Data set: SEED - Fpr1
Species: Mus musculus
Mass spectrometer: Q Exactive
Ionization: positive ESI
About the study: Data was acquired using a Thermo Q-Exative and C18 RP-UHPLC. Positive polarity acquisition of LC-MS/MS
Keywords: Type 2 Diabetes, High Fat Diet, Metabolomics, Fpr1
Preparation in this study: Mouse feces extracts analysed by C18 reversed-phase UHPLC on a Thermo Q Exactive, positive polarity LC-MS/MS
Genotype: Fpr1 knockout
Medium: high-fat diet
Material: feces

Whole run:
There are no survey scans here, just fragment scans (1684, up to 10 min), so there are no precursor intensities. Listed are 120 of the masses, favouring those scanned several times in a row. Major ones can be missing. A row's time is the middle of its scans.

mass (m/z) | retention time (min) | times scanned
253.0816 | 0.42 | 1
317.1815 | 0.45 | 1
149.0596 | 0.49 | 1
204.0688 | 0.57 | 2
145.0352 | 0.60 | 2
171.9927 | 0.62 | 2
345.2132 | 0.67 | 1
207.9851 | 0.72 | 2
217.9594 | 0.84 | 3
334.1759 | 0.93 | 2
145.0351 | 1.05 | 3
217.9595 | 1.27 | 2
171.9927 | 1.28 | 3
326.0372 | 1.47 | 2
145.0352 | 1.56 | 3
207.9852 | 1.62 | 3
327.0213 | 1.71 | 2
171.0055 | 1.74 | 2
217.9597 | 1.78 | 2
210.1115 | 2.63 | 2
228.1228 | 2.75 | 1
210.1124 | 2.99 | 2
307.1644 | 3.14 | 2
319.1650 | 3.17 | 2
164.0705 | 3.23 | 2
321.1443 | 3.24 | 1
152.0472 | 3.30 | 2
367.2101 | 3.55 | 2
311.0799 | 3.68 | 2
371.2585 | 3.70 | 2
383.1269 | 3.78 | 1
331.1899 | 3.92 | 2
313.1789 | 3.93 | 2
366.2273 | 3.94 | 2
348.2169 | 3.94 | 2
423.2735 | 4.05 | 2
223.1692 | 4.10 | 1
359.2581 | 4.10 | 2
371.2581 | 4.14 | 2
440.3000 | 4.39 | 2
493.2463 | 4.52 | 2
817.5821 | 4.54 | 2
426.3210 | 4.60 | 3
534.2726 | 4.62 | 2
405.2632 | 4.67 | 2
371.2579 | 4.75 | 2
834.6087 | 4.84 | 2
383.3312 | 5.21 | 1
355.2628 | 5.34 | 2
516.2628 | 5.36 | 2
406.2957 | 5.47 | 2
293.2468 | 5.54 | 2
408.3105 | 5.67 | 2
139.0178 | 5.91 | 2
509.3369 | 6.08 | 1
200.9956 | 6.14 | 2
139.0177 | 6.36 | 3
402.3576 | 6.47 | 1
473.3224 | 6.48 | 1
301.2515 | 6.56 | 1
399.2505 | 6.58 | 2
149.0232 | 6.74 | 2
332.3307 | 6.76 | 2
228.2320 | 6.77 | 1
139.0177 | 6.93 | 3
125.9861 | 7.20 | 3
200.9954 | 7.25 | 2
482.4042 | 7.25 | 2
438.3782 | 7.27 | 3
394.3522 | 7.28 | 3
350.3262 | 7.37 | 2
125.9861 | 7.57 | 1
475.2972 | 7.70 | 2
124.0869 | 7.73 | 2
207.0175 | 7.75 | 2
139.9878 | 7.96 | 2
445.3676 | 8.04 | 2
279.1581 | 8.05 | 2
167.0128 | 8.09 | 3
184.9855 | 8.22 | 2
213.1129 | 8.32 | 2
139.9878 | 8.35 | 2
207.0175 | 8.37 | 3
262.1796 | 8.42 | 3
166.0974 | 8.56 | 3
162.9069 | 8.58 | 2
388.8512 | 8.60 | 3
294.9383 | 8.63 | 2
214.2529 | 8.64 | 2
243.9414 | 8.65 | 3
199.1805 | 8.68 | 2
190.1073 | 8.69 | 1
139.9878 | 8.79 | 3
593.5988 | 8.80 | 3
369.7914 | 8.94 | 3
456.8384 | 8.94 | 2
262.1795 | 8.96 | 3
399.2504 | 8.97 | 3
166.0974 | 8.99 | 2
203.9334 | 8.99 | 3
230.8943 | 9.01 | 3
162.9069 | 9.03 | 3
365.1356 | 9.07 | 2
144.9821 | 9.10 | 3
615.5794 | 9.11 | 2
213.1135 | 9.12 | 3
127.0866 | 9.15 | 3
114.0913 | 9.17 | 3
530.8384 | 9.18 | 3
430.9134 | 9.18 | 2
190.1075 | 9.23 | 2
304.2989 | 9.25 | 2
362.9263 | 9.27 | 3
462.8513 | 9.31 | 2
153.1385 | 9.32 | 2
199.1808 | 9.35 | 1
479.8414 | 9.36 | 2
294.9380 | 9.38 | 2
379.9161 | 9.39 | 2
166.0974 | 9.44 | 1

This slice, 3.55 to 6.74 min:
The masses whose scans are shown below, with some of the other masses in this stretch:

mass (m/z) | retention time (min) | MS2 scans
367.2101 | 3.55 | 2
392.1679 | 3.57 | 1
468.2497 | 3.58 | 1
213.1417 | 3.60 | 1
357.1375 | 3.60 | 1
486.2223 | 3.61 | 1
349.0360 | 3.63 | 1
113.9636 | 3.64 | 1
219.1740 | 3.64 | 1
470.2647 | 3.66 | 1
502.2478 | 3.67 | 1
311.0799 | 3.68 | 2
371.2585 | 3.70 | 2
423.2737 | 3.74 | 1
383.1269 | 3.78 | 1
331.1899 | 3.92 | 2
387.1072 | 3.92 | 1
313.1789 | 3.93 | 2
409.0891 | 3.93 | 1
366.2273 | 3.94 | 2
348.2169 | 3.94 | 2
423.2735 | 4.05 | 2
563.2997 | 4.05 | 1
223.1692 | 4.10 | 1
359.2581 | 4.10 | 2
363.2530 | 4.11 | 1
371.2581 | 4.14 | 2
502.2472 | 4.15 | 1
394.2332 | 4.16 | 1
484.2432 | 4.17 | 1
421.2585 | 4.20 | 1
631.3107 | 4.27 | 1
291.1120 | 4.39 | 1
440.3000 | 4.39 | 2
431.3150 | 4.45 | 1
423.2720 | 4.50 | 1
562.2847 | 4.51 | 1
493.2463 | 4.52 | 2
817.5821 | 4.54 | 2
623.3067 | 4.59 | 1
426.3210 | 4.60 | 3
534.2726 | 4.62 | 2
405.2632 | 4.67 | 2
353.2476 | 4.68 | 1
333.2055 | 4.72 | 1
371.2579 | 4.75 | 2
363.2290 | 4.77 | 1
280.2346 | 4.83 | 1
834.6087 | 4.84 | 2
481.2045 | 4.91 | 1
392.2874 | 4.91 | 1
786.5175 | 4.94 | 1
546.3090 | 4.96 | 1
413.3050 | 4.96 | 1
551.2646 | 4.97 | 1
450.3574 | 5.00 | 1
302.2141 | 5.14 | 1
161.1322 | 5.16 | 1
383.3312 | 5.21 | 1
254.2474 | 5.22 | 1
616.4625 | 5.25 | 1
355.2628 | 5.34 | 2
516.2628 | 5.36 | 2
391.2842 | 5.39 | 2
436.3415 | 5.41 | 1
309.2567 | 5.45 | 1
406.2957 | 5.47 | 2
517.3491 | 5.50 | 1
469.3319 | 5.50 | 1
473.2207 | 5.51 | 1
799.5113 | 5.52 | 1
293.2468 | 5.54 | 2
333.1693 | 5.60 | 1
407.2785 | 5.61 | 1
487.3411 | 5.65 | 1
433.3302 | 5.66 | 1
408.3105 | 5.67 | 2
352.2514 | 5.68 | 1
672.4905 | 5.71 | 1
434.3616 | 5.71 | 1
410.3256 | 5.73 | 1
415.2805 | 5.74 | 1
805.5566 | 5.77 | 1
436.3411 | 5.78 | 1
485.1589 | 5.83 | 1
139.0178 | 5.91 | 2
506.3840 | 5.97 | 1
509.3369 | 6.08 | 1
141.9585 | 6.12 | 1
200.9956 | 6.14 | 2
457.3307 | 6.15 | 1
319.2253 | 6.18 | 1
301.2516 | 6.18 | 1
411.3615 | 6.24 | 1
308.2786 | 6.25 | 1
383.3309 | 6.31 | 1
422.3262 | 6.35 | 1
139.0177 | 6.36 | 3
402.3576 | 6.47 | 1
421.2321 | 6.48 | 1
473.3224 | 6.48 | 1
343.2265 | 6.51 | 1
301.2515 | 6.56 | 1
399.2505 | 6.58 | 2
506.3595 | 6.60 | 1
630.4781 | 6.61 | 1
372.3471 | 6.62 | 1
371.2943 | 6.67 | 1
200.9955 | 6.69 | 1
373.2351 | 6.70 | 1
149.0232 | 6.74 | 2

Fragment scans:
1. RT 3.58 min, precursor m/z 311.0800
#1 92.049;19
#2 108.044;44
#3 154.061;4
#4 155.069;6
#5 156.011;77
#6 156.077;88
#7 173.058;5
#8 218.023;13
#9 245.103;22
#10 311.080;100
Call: C12H14N4O4S, seen as [M+H]+. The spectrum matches Sulfadimethoxine, COc1cc(NS(=O)(=O)c2ccc(N)cc2)nc(OC)n1 (MSI level 2). Ambiguous: Sulfadoxine (COc1ncnc(NS(=O)(=O)c2ccc(N)cc2)c1OC) fits too. Belongs to Benzene and substituted derivatives.
Assigned peaks: 311.080 = C12H15N4O4S+ (precursor); 245.103 = C12H13N4O2+ (H2O2S lost); 218.023 = C6H8N3O4S+ (C6H7N lost); 156.077 = C6H10N3O2+ (C6H5NO2S lost); 156.011 = C6H6NO2S+ (C6H9N3O2 lost); 154.061 = C6H8N3O2+ (C6H7NO2S lost); 108.044 = C6H6NO+; 92.049 = C6H6N+

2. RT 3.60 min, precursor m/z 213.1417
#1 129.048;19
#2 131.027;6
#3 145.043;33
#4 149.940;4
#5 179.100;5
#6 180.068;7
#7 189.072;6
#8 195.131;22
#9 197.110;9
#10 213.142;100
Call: Mass differences fit H2O to 195.131.

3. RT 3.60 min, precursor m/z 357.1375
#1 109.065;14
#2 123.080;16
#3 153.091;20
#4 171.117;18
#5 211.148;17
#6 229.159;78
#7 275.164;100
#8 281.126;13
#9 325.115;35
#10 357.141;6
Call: Best ion formula, uncertain: C17H25O6S+. Another ion of the same compound would help confirm this.
Assigned peaks: 275.164 = C17H23O3+ (H2O3S lost); 229.159 = C16H21O+ (CH4O5S lost); 211.148 = C16H19+; 171.117 = C13H15+ (C4H10O6S lost); 153.091 = C9H13O2+; 123.080 = C8H11O+; 109.065 = C7H9O+

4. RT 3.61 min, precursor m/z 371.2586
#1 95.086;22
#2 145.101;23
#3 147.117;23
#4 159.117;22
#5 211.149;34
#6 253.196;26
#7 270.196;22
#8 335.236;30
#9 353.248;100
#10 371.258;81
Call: Level 3: related to the [M+H-2H2O]+ ion of 3a,4b,7a-trihydroxy-5b-cholanoic acid, CC(CCC(=O)O)C1CCC2C3C(O)CC4C(O)C(O)CCC4(C)C3CCC12C, with -H2 (-2.0157 Da). That gives C24H35O3+. The link is tentative.
Assigned peaks: 371.258 = C24H35O3+ (precursor); 353.248 = C24H33O2+ (H2O lost); 335.236 = C24H31O+ (2 H2O lost); 253.196 = C19H25+ (C5H10O3 lost); 211.149 = C16H19+ (C8H16O3 lost); 159.117 = C12H15+; 147.117 = C11H15+; 145.101 = C11H13+; 95.086 = C7H11+

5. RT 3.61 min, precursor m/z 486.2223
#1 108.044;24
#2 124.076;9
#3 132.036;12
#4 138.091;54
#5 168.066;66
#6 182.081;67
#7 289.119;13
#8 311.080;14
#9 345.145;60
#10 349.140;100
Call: By mass alone: 168.066 C8H10NO3+, 138.091 C8H12NO+, 124.076 C7H10NO+, 108.044 C6H6NO+.

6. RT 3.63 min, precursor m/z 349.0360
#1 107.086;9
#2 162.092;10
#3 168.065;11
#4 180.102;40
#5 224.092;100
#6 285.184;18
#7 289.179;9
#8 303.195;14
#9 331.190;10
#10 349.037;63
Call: Appears at about the same time as scan 1, and together they fit one molecule, C12H14N4O4S, as [M+H]+ there and [M+K]+ here. Tentatively Sulfadimethoxine, COc1cc(NS(=O)(=O)c2ccc(N)cc2)nc(OC)n1 (C12H14N4O4S, [M+K]+). Likely class: Benzene and substituted derivatives. Another ion of the same compound would help confirm this.
Assigned peaks: 349.037 = C12H14KN4O4S+ (precursor); 224.092 = C11H14NO4+ (CKN3S lost); 180.102 = C10H14NO2+ (C2KN3O2S lost); 168.065 = C8H10NO3+ (C4H4KN3OS lost); 162.092 = C10H12NO+ (C2H2KN3O3S lost); 107.086 = C8H11+

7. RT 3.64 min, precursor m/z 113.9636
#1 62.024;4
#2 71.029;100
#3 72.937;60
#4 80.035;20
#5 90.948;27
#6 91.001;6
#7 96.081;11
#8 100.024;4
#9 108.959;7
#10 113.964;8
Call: Reads as iron adduct ion (FeC2H4NO+). This scan alone may not settle the call.

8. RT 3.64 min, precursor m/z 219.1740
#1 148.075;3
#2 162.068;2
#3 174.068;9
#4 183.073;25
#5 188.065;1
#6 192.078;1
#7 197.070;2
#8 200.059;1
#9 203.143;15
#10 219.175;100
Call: Best ion formula, uncertain: C15H23O+. May be an in-source fragment.

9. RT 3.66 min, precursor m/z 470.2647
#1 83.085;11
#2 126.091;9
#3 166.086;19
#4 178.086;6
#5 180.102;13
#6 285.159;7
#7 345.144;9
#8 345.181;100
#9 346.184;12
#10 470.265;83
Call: Best ion formula, uncertain: C26H36N3O5+. May be an in-source fragment.
Assigned peaks: 470.265 = C26H36N3O5+ (precursor); 345.181 = C19H25N2O4+ (C7H11NO lost); 345.144 = C18H21N2O5+ (C8H15N lost); 285.159 = C17H21N2O2+ (C9H15NO3 lost); 180.102 = C10H14NO2+; 178.086 = C10H12NO2+; 166.086 = C9H12NO2+; 126.091 = C7H12NO+; 83.085 = C6H11+

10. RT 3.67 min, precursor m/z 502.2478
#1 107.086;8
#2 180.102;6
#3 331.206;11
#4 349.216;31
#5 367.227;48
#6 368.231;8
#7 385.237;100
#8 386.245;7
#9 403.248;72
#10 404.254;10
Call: By mass alone: 107.086 C8H11+.

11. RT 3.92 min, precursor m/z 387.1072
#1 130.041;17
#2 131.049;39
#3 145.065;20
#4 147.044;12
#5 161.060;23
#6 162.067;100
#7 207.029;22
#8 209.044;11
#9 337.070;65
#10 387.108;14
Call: [M+H]+ of Cleomiscosin A (C20H18O8); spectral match. COc1cc(C2Oc3c(OC)cc4ccc(=O)oc4c3OC2CO)ccc1O. Compound class: Lignans, neolignans and related compounds > Coumarinolignans.
Assigned peaks: 387.108 = C20H19O8+ (precursor); 337.070 = C19H13O6+; 209.044 = C10H9O5+ (C10H10O3 lost); 207.029 = C10H7O5+ (C10H12O3 lost); 162.067 = C10H10O2+•; 161.060 = C10H9O2+; 147.044 = C9H7O2+; 145.065 = C10H9O+; 131.049 = C9H7O+; 130.041 = C9H6O+•

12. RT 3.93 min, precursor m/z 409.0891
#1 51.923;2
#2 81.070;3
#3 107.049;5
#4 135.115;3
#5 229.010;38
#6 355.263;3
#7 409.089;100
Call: Elutes with scan 11, and the two masses fit one molecule, C20H18O8, as [M+H]+ there and [M+Na]+ here. Likely Cleomiscosin A, COc1cc(C2Oc3c(OC)cc4ccc(=O)oc4c3OC2CO)ccc1O or a close isomer (C20H18O8, [M+Na]+). Likely class: Coumarinolignans.
Chance of each structure for C20H18O8 [M+Na]+: Cleomiscosin A, COc1cc(C2Oc3c(OC)cc4ccc(=O)oc4c3OC2CO)ccc1O, p=36%; Cleomiscosin B, COc1cc(C2Oc3c(c(OC)cc4ccc(=O)oc34)OC2CO)ccc1O, p=19%; something else, p=45%
Assigned peaks: 409.089 = C20H18NaO8+ (precursor); 229.010 = C10H6NaO5+ (C10H12O3 lost); 107.049 = C7H7O+; 81.070 = C6H9+

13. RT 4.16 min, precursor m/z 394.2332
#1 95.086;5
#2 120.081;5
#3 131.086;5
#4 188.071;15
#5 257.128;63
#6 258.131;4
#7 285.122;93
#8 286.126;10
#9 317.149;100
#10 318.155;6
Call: C20H32N3O5+; most likely C20H28N2O5 as [M+NH4]+. No structure assigned. Some main peaks are unassigned, so the spectrum may be mixed.

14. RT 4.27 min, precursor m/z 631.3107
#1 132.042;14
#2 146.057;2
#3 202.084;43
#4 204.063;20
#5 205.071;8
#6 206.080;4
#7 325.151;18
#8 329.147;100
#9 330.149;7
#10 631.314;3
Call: Best ion formula, uncertain: C33H44N4NaO7+.
Chance of each structure for C33H44N4O7 [M+Na]+: CCC1=C(C)C(Cc2[nH]c(Cc3[nH]c(CC4NC(=O)C(C)=C4CCO)c(C)c3CCC(=O)O)c(CCC(=O)O)c2C)NC1=O, p=25%; something else, p=75%
Assigned peaks: 631.314 = C33H44N4NaO7+ (precursor); 329.147 = C16H22N2NaO4+; 204.063 = C9H11NNaO3+; 202.084 = C10H13NNaO2+; 132.042 = C6H7NNaO+

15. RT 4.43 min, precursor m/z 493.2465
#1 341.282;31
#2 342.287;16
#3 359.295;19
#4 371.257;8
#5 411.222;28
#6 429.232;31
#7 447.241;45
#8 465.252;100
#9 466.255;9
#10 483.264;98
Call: Mass differences fit CO to 465.252, CH2O2 to 447.241.

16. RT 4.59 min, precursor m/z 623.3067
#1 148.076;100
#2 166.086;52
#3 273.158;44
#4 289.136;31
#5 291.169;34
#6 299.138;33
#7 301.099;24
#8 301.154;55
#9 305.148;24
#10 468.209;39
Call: C33H43N4O8+; most likely C33H42N4O8 as [M+H]+. No structure assigned. Likely class: Tetrapyrroles and derivatives.
Assigned peaks: 301.154 = C17H21N2O3+; 289.136 = C7H21N4O8+; 166.086 = C9H12NO2+; 148.076 = C9H10NO+

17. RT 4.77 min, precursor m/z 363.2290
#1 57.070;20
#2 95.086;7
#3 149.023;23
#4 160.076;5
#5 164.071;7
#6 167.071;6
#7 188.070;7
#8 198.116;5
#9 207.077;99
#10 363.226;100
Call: C20H31N2O4+; most likely C20H30N2O4 as [M+H]+. No structure assigned.
Assigned peaks: 363.226 = C20H31N2O4+ (precursor); 207.077 = C10H11N2O3+ (C10H20O lost); 188.070 = C11H10NO2+ (C9H21NO2 lost); 167.071 = C9H11O3+ (C11H20N2O lost); 164.071 = C9H10NO2+ (C11H21NO2 lost); 160.076 = C10H10NO+; 149.023 = C8H5O3+; 95.086 = C7H11+; 57.070 = C4H9+

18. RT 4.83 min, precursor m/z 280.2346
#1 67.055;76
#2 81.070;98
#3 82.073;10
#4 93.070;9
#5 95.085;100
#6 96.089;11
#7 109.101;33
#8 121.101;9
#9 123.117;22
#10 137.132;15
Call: The ion is C18H31O2+. Likely class: Fatty Acyls. The selected precursor is its M+1 isotope peak.

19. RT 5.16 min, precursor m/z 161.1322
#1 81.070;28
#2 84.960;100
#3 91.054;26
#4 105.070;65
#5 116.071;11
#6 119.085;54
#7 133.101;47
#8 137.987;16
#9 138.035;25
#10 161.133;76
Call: Best ion formula, uncertain: C12H17+. This scan alone may not settle the call.
Assigned peaks: 161.133 = C12H17+ (precursor); 133.101 = C10H13+ (C2H4 lost); 119.085 = C9H11+ (C3H6 lost); 105.070 = C8H9+ (C4H8 lost); 91.054 = C7H7+ (C5H10 lost); 81.070 = C6H9+ (C6H8 lost)

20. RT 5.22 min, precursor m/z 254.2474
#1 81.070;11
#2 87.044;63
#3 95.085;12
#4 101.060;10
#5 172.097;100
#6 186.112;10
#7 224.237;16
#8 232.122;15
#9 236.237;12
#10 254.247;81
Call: Best ion formula, uncertain: C16H32NO+. Some main peaks are unassigned, so the spectrum may be mixed.

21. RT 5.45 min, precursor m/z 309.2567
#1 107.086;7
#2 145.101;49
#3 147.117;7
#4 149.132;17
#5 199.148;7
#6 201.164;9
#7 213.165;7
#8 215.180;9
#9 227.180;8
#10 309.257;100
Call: The ion is C23H33+. May be an in-source fragment.
Assigned peaks: 309.257 = C23H33+ (precursor); 227.180 = C17H23+ (C6H10 lost); 215.180 = C16H23+ (C7H10 lost); 201.164 = C15H21+ (C8H12 lost); 199.148 = C15H19+ (C8H14 lost); 149.132 = C11H17+ (C12H16 lost); 147.117 = C11H15+ (C12H18 lost); 145.101 = C11H13+ (C12H20 lost); 107.086 = C8H11+

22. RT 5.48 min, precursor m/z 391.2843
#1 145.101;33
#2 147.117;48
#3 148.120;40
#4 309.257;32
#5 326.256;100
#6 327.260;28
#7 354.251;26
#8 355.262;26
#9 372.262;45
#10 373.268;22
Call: The ion is C24H39O4+. Some main peaks are unassigned, so the spectrum may be mixed.

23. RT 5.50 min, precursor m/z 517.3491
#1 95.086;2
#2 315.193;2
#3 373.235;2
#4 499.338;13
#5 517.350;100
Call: The ion is C29H50NaO6+.
Assigned peaks: 517.350 = C29H50NaO6+ (precursor); 499.338 = C29H48NaO5+ (H2O lost); 373.235 = C21H34NaO4+ (C8H16O2 lost); 315.193 = C18H28NaO3+; 95.086 = C7H11+

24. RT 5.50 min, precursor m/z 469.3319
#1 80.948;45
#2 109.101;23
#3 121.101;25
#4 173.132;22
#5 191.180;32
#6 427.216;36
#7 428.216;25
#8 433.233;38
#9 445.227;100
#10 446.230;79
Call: Best ion formula, uncertain: C30H45O4+. Some main peaks are unassigned, so the spectrum may be mixed.

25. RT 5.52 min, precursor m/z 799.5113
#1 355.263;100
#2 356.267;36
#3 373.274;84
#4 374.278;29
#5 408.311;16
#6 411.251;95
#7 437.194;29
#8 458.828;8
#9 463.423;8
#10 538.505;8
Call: Best ion formula, uncertain: C48H72NaO8+.
Assigned peaks: 437.194 = C24H30NaO6+; 373.274 = C24H37O3+; 355.263 = C24H35O2+

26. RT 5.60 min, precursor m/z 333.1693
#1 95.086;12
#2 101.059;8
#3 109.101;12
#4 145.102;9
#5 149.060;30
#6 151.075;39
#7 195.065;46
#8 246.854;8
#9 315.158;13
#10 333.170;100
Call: Best ion formula, uncertain: C19H25O5+.
Assigned peaks: 333.170 = C19H25O5+ (precursor); 315.158 = C19H23O4+ (H2O lost); 195.065 = C10H11O4+ (C9H14O lost); 151.075 = C9H11O2+ (C10H14O3 lost); 149.060 = C9H9O2+ (C10H16O3 lost); 145.102 = C11H13+ (C8H12O5 lost); 109.101 = C8H13+; 101.059 = C5H9O2+; 95.086 = C7H11+

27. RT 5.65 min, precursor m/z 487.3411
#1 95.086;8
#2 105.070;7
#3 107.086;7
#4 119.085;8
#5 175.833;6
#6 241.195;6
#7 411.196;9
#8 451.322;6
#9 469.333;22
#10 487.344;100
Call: The ion is C30H47O5+.
Chance of each structure for C30H46O5 [M+H]+: actinidic acid, C=C1CCC2(C(=O)O)CCC3(C)C(=CCC4C5(C)CC(O)C(O)C(C)(CO)C5CCC43C)C2C1C, p=10%; something else, p=90%
Assigned peaks: 487.344 = C30H47O5+ (precursor); 469.333 = C30H45O4+ (H2O lost); 451.322 = C30H43O3+ (2 H2O lost); 241.195 = C18H25+; 119.085 = C9H11+; 107.086 = C8H11+; 105.070 = C8H9+; 95.086 = C7H11+

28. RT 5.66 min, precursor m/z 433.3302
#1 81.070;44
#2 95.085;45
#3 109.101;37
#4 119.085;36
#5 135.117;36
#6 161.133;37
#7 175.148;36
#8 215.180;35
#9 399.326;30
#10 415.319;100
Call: The ion is C27H45O4+. Likely class: Steroids and steroid derivatives.
Assigned peaks: 215.180 = C16H23+; 175.148 = C13H19+; 161.133 = C12H17+; 135.117 = C10H15+; 119.085 = C9H11+; 109.101 = C8H13+; 95.085 = C7H11+; 81.070 = C6H9+

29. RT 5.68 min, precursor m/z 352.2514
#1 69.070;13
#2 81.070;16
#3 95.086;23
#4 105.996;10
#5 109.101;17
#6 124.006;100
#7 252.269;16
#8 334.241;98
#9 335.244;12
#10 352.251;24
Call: C17H38NO4S+; most likely C17H37NO4S as [M+H]+. No structure assigned. Likely class: Organic sulfonic acids and derivatives.
Assigned peaks: 352.251 = C17H38NO4S+ (precursor); 334.241 = C17H36NO3S+ (H2O lost); 252.269 = C17H34N+; 124.006 = C2H6NO3S+; 109.101 = C8H13+; 105.996 = C2H4NO2S+; 95.086 = C7H11+; 81.070 = C6H9+; 69.070 = C5H9+

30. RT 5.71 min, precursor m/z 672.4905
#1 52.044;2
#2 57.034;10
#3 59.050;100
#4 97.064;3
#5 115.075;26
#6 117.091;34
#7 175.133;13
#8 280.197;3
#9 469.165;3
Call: C33H70NO12+; most likely C33H66O12 as [M+NH4]+. No structure assigned. Likely class: Organooxygen compounds.
Chance of each structure for C33H66O12 [M+NH4]+: CC(O)COC(C)COC(C)COC(C)COC(C)COC(C)COC(C)COC(C)COC(C)COC(C)COCC1CO1 (in silico), p=8%; CC(CO)OCC(C)OCC(C)OCC(C)OCC(C)OCC(C)OCC(C)OCC(C)OCC(C)OCC(C)OCC1CO1 (in silico), p=3%; something else, p=89%
Assigned peaks: 175.133 = C9H19O3+; 117.091 = C6H13O2+; 115.075 = C6H11O2+; 59.050 = C3H7O+; 57.034 = C3H5O+

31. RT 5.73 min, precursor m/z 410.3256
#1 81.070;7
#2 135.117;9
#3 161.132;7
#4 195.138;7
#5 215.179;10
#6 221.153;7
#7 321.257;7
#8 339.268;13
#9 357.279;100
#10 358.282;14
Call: [M+NH4]+ of Deoxycholic acid (C24H40O4); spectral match. CC(CCC(=O)O)C1CCC2C3CCC4CC(O)CCC4(C)C3CC(O)C12C The isomer ChenoDeoxyCholic acid (CC(CCC(=O)O)C1CCC2C3C(O)CC4CC(O)CCC4(C)C3CCC12C) fits about as well. (Lipids and lipid-like molecules / Steroids and steroid derivatives).
Assigned peaks: 357.279 = C24H37O2+ (2 H2O + NH3 lost); 339.268 = C24H35O+; 321.257 = C24H33+; 221.153 = C14H21O2+ (C10H23NO2 lost); 215.179 = C16H23+; 195.138 = C12H19O2+; 161.132 = C12H17+; 135.117 = C10H15+; 81.070 = C6H9+

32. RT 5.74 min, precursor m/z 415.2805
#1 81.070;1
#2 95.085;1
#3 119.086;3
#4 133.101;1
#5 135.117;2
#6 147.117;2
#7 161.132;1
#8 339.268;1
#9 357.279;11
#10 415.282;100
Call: Elutes with scan 31, and together they fit one molecule, C24H40O4, as [M+NH4]+ there and [M+Na]+ here. The ion is then C24H40NaO4+.
Assigned peaks: 415.282 = C24H40NaO4+ (precursor); 357.279 = C24H37O2+; 339.268 = C24H35O+; 161.132 = C12H17+; 147.117 = C11H15+; 135.117 = C10H15+; 133.101 = C10H13+; 119.086 = C9H11+; 95.085 = C7H11+; 81.070 = C6H9+

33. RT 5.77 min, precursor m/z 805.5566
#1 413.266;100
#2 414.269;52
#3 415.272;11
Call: Best ion formula, uncertain: C48H78NaO8+. Another ion of the same compound would help confirm this.
Assigned peaks: 413.266 = C24H38NaO4+

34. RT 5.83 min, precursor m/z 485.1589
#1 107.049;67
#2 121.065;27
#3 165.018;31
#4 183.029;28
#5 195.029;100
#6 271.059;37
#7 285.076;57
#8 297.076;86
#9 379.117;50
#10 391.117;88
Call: C29H25O7+; most likely C29H24O7 as [M+H]+. No structure assigned. Likely class: Diarylheptanoids.
Assigned peaks: 391.117 = C23H19O6+ (C6H6O lost); 379.117 = C22H19O6+ (C7H6O lost); 297.076 = C17H13O5+ (C12H12O2 lost); 285.076 = C16H13O5+; 271.059 = C15H11O5+; 195.029 = C9H7O5+; 183.029 = C8H7O5+; 165.018 = C8H5O4+; 121.065 = C8H9O+; 107.049 = C7H7O+

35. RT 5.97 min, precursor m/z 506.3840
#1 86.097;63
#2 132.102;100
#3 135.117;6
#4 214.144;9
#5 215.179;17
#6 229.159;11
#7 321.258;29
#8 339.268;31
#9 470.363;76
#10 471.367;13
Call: C30H52NO5+; most likely C30H51NO5 as [M+H]+. No structure assigned. Likely class: Steroids and steroid derivatives.
Chance of each structure for C30H51NO5 [M+H]+: leucinodeoxycholic acid, CC(C)CC(NC(=O)CCC(C)C1CCC2C3CCC4CC(O)CCC4(C)C3CC(O)C12C)C(=O)O, p=49%; Ile-DCA, CCC(C)C(NC(=O)CCC(C)C1CCC2C3CCC4CC(O)CCC4(C)C3CC(O)C12C)C(=O)O, p=11%; Leucine conjugated chenodeoxycholic acid, CC(C)CC(NC(=O)CCC(C)C1CCC2C3C(O)CC4CC(O)CCC4(C)C3CCC12C)C(=O)O, p=3%; something else, p=37%
Assigned peaks: 470.363 = C30H48NO3+ (2 H2O lost); 229.159 = C16H21O+; 215.179 = C16H23+; 214.144 = C11H20NO3+; 135.117 = C10H15+; 132.102 = C6H14NO2+; 86.097 = C5H12N+

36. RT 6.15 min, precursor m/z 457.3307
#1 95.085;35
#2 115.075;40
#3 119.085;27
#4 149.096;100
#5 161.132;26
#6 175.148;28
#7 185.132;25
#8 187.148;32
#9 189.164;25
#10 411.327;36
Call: The ion is C29H45O4+.
Chance of each structure for C29H44O4 [M+H]+: CC1C(O)CCC2(C)C1CCC1(C)C2C(=O)C=C2C3CC(C)(C(=O)O)CCC3(C)CCC21C, p=7%; 30-Norhederagenin, C=C1CCC2(C(=O)O)CCC3(C)C(=CCC4C5(C)CCC(O)C(C)(CO)C5CCC43C)C2C1, p=4%; CC(C)=CCCC1=C2C(CC3(C)C2CC(O)C2C4(C)CCC(O)C(C)C4CCC23C)OC1=O, p=3%; something else, p=86%
Assigned peaks: 411.327 = C28H43O2+ (CH2O2 lost); 189.164 = C14H21+; 187.148 = C14H19+; 185.132 = C14H17+; 175.148 = C13H19+; 161.132 = C12H17+; 149.096 = C10H13O+; 119.085 = C9H11+; 115.075 = C6H11O2+; 95.085 = C7H11+

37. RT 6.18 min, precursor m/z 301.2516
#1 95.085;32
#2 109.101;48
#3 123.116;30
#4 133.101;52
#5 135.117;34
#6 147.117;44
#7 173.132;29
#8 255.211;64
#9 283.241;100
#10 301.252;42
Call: Best ion formula, uncertain: C21H33O+.
Chance of each structure for C21H32O [M+H]+: Allylestrenol, C=CCC1(O)CCC2C3CCC4=CCCCC4C3CCC21C, p=15%; CC(O)C1CCC2C3=CC=C4CCCCC4(C)C3CCC21C, p=8%; C=C1CC23CCC4C(C)(CC=O)CCCC4(C)C2CCC1C3, p=7%; CC12CCCCC1=CCC1C2CCC2(C)C(CC=O)CCC12, p=7%; C=C1CC23CCC4C(C)(C)CCCC4(CC=O)C2CCC1C3, p=4%; something else, p=59%
Assigned peaks: 301.252 = C21H33O+ (precursor); 283.241 = C21H31+ (H2O lost); 255.211 = C19H27+ (C2H6O lost); 173.132 = C13H17+ (C8H16O lost); 147.117 = C11H15+ (C10H18O lost); 135.117 = C10H15+ (C11H18O lost); 133.101 = C10H13+ (C11H20O lost); 123.116 = C9H15+ (C12H18O lost); 109.101 = C8H13+ (C13H20O lost); 95.085 = C7H11+

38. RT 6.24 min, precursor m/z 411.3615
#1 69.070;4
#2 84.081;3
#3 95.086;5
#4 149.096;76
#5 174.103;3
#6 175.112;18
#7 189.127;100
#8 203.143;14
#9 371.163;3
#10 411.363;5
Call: The ion is C29H47O+. Likely class: Prenol lipids.
Assigned peaks: 411.363 = C29H47O+ (precursor); 203.143 = C14H19O+; 189.127 = C13H17O+; 175.112 = C12H15O+; 149.096 = C10H13O+; 95.086 = C7H11+; 69.070 = C5H9+

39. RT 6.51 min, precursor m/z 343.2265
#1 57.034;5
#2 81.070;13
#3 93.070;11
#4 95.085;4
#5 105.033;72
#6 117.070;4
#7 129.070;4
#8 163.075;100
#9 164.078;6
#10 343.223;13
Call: The ion is C22H31O3+. This scan alone may not settle the call.
Assigned peaks: 343.223 = C22H31O3+ (precursor); 163.075 = C10H11O2+ (C12H20O lost); 129.070 = C10H9+; 117.070 = C9H9+; 105.033 = C7H5O+; 95.085 = C7H11+; 93.070 = C7H9+; 81.070 = C6H9+; 57.034 = C3H5O+

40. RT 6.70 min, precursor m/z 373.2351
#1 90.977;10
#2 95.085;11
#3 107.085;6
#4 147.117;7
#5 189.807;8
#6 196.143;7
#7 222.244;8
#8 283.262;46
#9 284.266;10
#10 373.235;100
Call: By mass alone: 147.117 C11H15+, 107.085 C8H11+, 95.085 C7H11+.

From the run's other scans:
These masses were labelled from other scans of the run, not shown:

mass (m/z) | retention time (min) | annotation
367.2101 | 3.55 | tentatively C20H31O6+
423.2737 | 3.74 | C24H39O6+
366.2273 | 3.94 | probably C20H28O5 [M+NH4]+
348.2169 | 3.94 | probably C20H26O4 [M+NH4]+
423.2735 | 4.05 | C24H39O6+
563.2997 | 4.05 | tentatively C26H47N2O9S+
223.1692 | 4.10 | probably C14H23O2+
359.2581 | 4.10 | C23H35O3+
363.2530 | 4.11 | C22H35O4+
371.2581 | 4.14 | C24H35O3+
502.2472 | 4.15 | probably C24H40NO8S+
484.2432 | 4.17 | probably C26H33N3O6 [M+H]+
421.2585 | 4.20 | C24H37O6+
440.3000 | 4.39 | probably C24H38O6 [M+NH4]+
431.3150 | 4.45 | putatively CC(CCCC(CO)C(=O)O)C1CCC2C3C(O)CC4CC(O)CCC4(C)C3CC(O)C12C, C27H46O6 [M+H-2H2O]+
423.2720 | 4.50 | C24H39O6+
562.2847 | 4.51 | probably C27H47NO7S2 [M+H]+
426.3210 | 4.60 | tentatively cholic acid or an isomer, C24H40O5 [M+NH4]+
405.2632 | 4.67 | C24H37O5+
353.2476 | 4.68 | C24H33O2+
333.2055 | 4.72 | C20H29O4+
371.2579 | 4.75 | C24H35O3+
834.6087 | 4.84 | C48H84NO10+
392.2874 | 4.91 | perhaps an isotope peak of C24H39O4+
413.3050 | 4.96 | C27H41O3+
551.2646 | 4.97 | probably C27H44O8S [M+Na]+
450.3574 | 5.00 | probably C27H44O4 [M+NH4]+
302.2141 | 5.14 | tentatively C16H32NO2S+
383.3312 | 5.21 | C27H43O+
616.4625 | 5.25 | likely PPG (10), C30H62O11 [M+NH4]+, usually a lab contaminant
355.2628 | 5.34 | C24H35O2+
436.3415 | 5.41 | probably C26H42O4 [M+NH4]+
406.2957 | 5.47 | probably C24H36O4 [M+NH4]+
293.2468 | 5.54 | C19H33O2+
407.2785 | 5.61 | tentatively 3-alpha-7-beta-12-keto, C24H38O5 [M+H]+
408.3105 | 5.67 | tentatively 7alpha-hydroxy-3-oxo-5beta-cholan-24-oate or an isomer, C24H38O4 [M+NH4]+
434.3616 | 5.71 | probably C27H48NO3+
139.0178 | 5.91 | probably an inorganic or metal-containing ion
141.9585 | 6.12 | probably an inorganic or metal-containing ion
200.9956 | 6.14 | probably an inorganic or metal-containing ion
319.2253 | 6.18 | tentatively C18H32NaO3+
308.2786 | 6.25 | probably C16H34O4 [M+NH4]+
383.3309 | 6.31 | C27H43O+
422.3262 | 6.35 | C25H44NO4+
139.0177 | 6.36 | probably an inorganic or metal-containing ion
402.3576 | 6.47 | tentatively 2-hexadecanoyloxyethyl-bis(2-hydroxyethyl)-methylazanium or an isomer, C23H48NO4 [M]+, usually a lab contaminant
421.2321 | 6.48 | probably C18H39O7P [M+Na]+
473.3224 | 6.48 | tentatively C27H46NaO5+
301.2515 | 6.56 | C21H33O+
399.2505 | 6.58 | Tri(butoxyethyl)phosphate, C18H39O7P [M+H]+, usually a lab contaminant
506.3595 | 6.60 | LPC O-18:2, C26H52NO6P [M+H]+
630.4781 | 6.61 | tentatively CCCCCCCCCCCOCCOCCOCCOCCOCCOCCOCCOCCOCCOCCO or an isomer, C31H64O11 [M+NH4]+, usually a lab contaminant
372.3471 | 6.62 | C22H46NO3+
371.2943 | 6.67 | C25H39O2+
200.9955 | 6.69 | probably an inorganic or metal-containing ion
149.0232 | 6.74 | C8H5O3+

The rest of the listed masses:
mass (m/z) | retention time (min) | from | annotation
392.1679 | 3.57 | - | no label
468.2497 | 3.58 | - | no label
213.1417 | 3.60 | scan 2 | no label
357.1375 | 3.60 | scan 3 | tentatively C17H25O6S+
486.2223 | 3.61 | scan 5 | no label
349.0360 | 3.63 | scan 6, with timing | probably [M+K]+ of the molecule that gives 311.0799 (putatively Sulfadimethoxine or an isomer), often an added standard
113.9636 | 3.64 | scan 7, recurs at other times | probably an iron adduct ion (perhaps background, or a peak's tail)
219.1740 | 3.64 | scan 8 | tentatively C15H23O+
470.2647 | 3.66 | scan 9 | tentatively C26H36N3O5+
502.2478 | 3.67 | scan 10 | no label
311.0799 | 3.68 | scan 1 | putatively Sulfadimethoxine or an isomer, C12H14N4O4S [M+H]+, often an added standard
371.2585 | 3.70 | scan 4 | C24H35O3+
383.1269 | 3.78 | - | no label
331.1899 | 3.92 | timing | probably [M+H-H2O]+ of the molecule that gives 366.2273 (C20H28O5)
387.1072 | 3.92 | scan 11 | putatively Cleomiscosin A, C20H18O8 [M+H]+
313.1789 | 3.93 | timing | probably [M+H-2H2O]+ of the molecule that gives 366.2273 (C20H28O5)
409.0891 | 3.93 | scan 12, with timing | probably [M+Na]+ of the molecule that gives 387.1072 (putatively Cleomiscosin A)
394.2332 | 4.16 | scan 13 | probably C20H28N2O5 [M+NH4]+ (the spectrum may be mixed)
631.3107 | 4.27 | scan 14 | tentatively C33H44N4NaO7+
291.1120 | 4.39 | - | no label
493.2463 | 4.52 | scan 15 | no label
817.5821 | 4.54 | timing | probably [2M+H]+ of the molecule that gives 426.3210 (tentatively cholic acid or an isomer)
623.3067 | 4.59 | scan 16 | probably C33H42N4O8 [M+H]+
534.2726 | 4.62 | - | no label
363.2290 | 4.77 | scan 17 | probably C20H30N2O4 [M+H]+
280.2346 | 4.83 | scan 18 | perhaps an isotope peak of C18H31O2+
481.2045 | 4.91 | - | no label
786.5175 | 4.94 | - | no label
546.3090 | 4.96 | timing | probably [M+NH4]+ of the molecule that gives 551.2646 (C27H44O8S)
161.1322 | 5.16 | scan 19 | tentatively C12H17+
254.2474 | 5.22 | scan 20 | tentatively C16H32NO+ (the spectrum may be mixed)
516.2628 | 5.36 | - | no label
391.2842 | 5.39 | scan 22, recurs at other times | probably C24H39O4+ (the spectrum may be mixed) (perhaps background, or a peak's tail)
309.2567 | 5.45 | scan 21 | probably C23H33+
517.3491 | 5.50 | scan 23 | C29H50NaO6+
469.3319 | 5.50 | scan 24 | tentatively C30H45O4+ (the spectrum may be mixed)
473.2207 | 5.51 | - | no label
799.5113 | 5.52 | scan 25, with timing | probably [2M+Na]+ of the molecule that gives 406.2957 (C24H36O4)
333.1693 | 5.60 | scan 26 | tentatively C19H25O5+
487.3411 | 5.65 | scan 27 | C30H47O5+
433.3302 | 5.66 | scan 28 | C27H45O4+
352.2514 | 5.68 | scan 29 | probably C17H37NO4S [M+H]+
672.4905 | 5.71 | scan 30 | probably C33H66O12 [M+NH4]+
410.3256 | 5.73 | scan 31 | putatively Deoxycholic acid or an isomer, C24H40O4 [M+NH4]+
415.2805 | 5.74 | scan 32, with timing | probably [M+Na]+ of the molecule that gives 410.3256 (putatively Deoxycholic acid or an isomer)
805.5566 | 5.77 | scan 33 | tentatively C48H78NaO8+
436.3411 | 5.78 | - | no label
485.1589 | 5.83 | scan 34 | probably C29H24O7 [M+H]+
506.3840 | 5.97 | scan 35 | probably C30H51NO5 [M+H]+
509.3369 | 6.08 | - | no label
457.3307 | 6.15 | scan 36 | C29H45O4+
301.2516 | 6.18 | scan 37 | tentatively C21H33O+
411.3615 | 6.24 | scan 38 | C29H47O+
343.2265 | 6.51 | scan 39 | probably C22H31O3+
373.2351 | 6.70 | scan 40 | no label

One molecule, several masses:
- At 3.68 min, 2 masses probably come from one molecule, putatively Sulfadimethoxine or an isomer (C12H14N4O4S), often an added standard: 311.0799 [M+H]+ and 349.0360 [M+K]+.
- At 3.92 min, 2 masses probably come from one molecule, putatively Cleomiscosin A (C20H18O8): 387.1072 [M+H]+ and 409.0891 [M+Na]+.
- At 3.94 min, 3 masses probably come from one molecule, C20H28O5: 366.2273 [M+NH4]+, 331.1899 [M+H-H2O]+ and 313.1789 [M+H-2H2O]+.
- At 4.60 min, 2 masses probably come from one molecule, tentatively cholic acid or an isomer (C24H40O5): 426.3210 [M+NH4]+ and 817.5821 [2M+H]+.
- At 4.97 min, 2 masses probably come from one molecule, C27H44O8S: 551.2646 [M+Na]+ and 546.3090 [M+NH4]+.
- At 5.47 min, 2 masses probably come from one molecule, C24H36O4: 406.2957 [M+NH4]+ and 799.5113 [2M+Na]+.
- At 5.73 min, 2 masses probably come from one molecule, putatively Deoxycholic acid or an isomer (C24H40O4): 410.3256 [M+NH4]+ and 415.2805 [M+Na]+.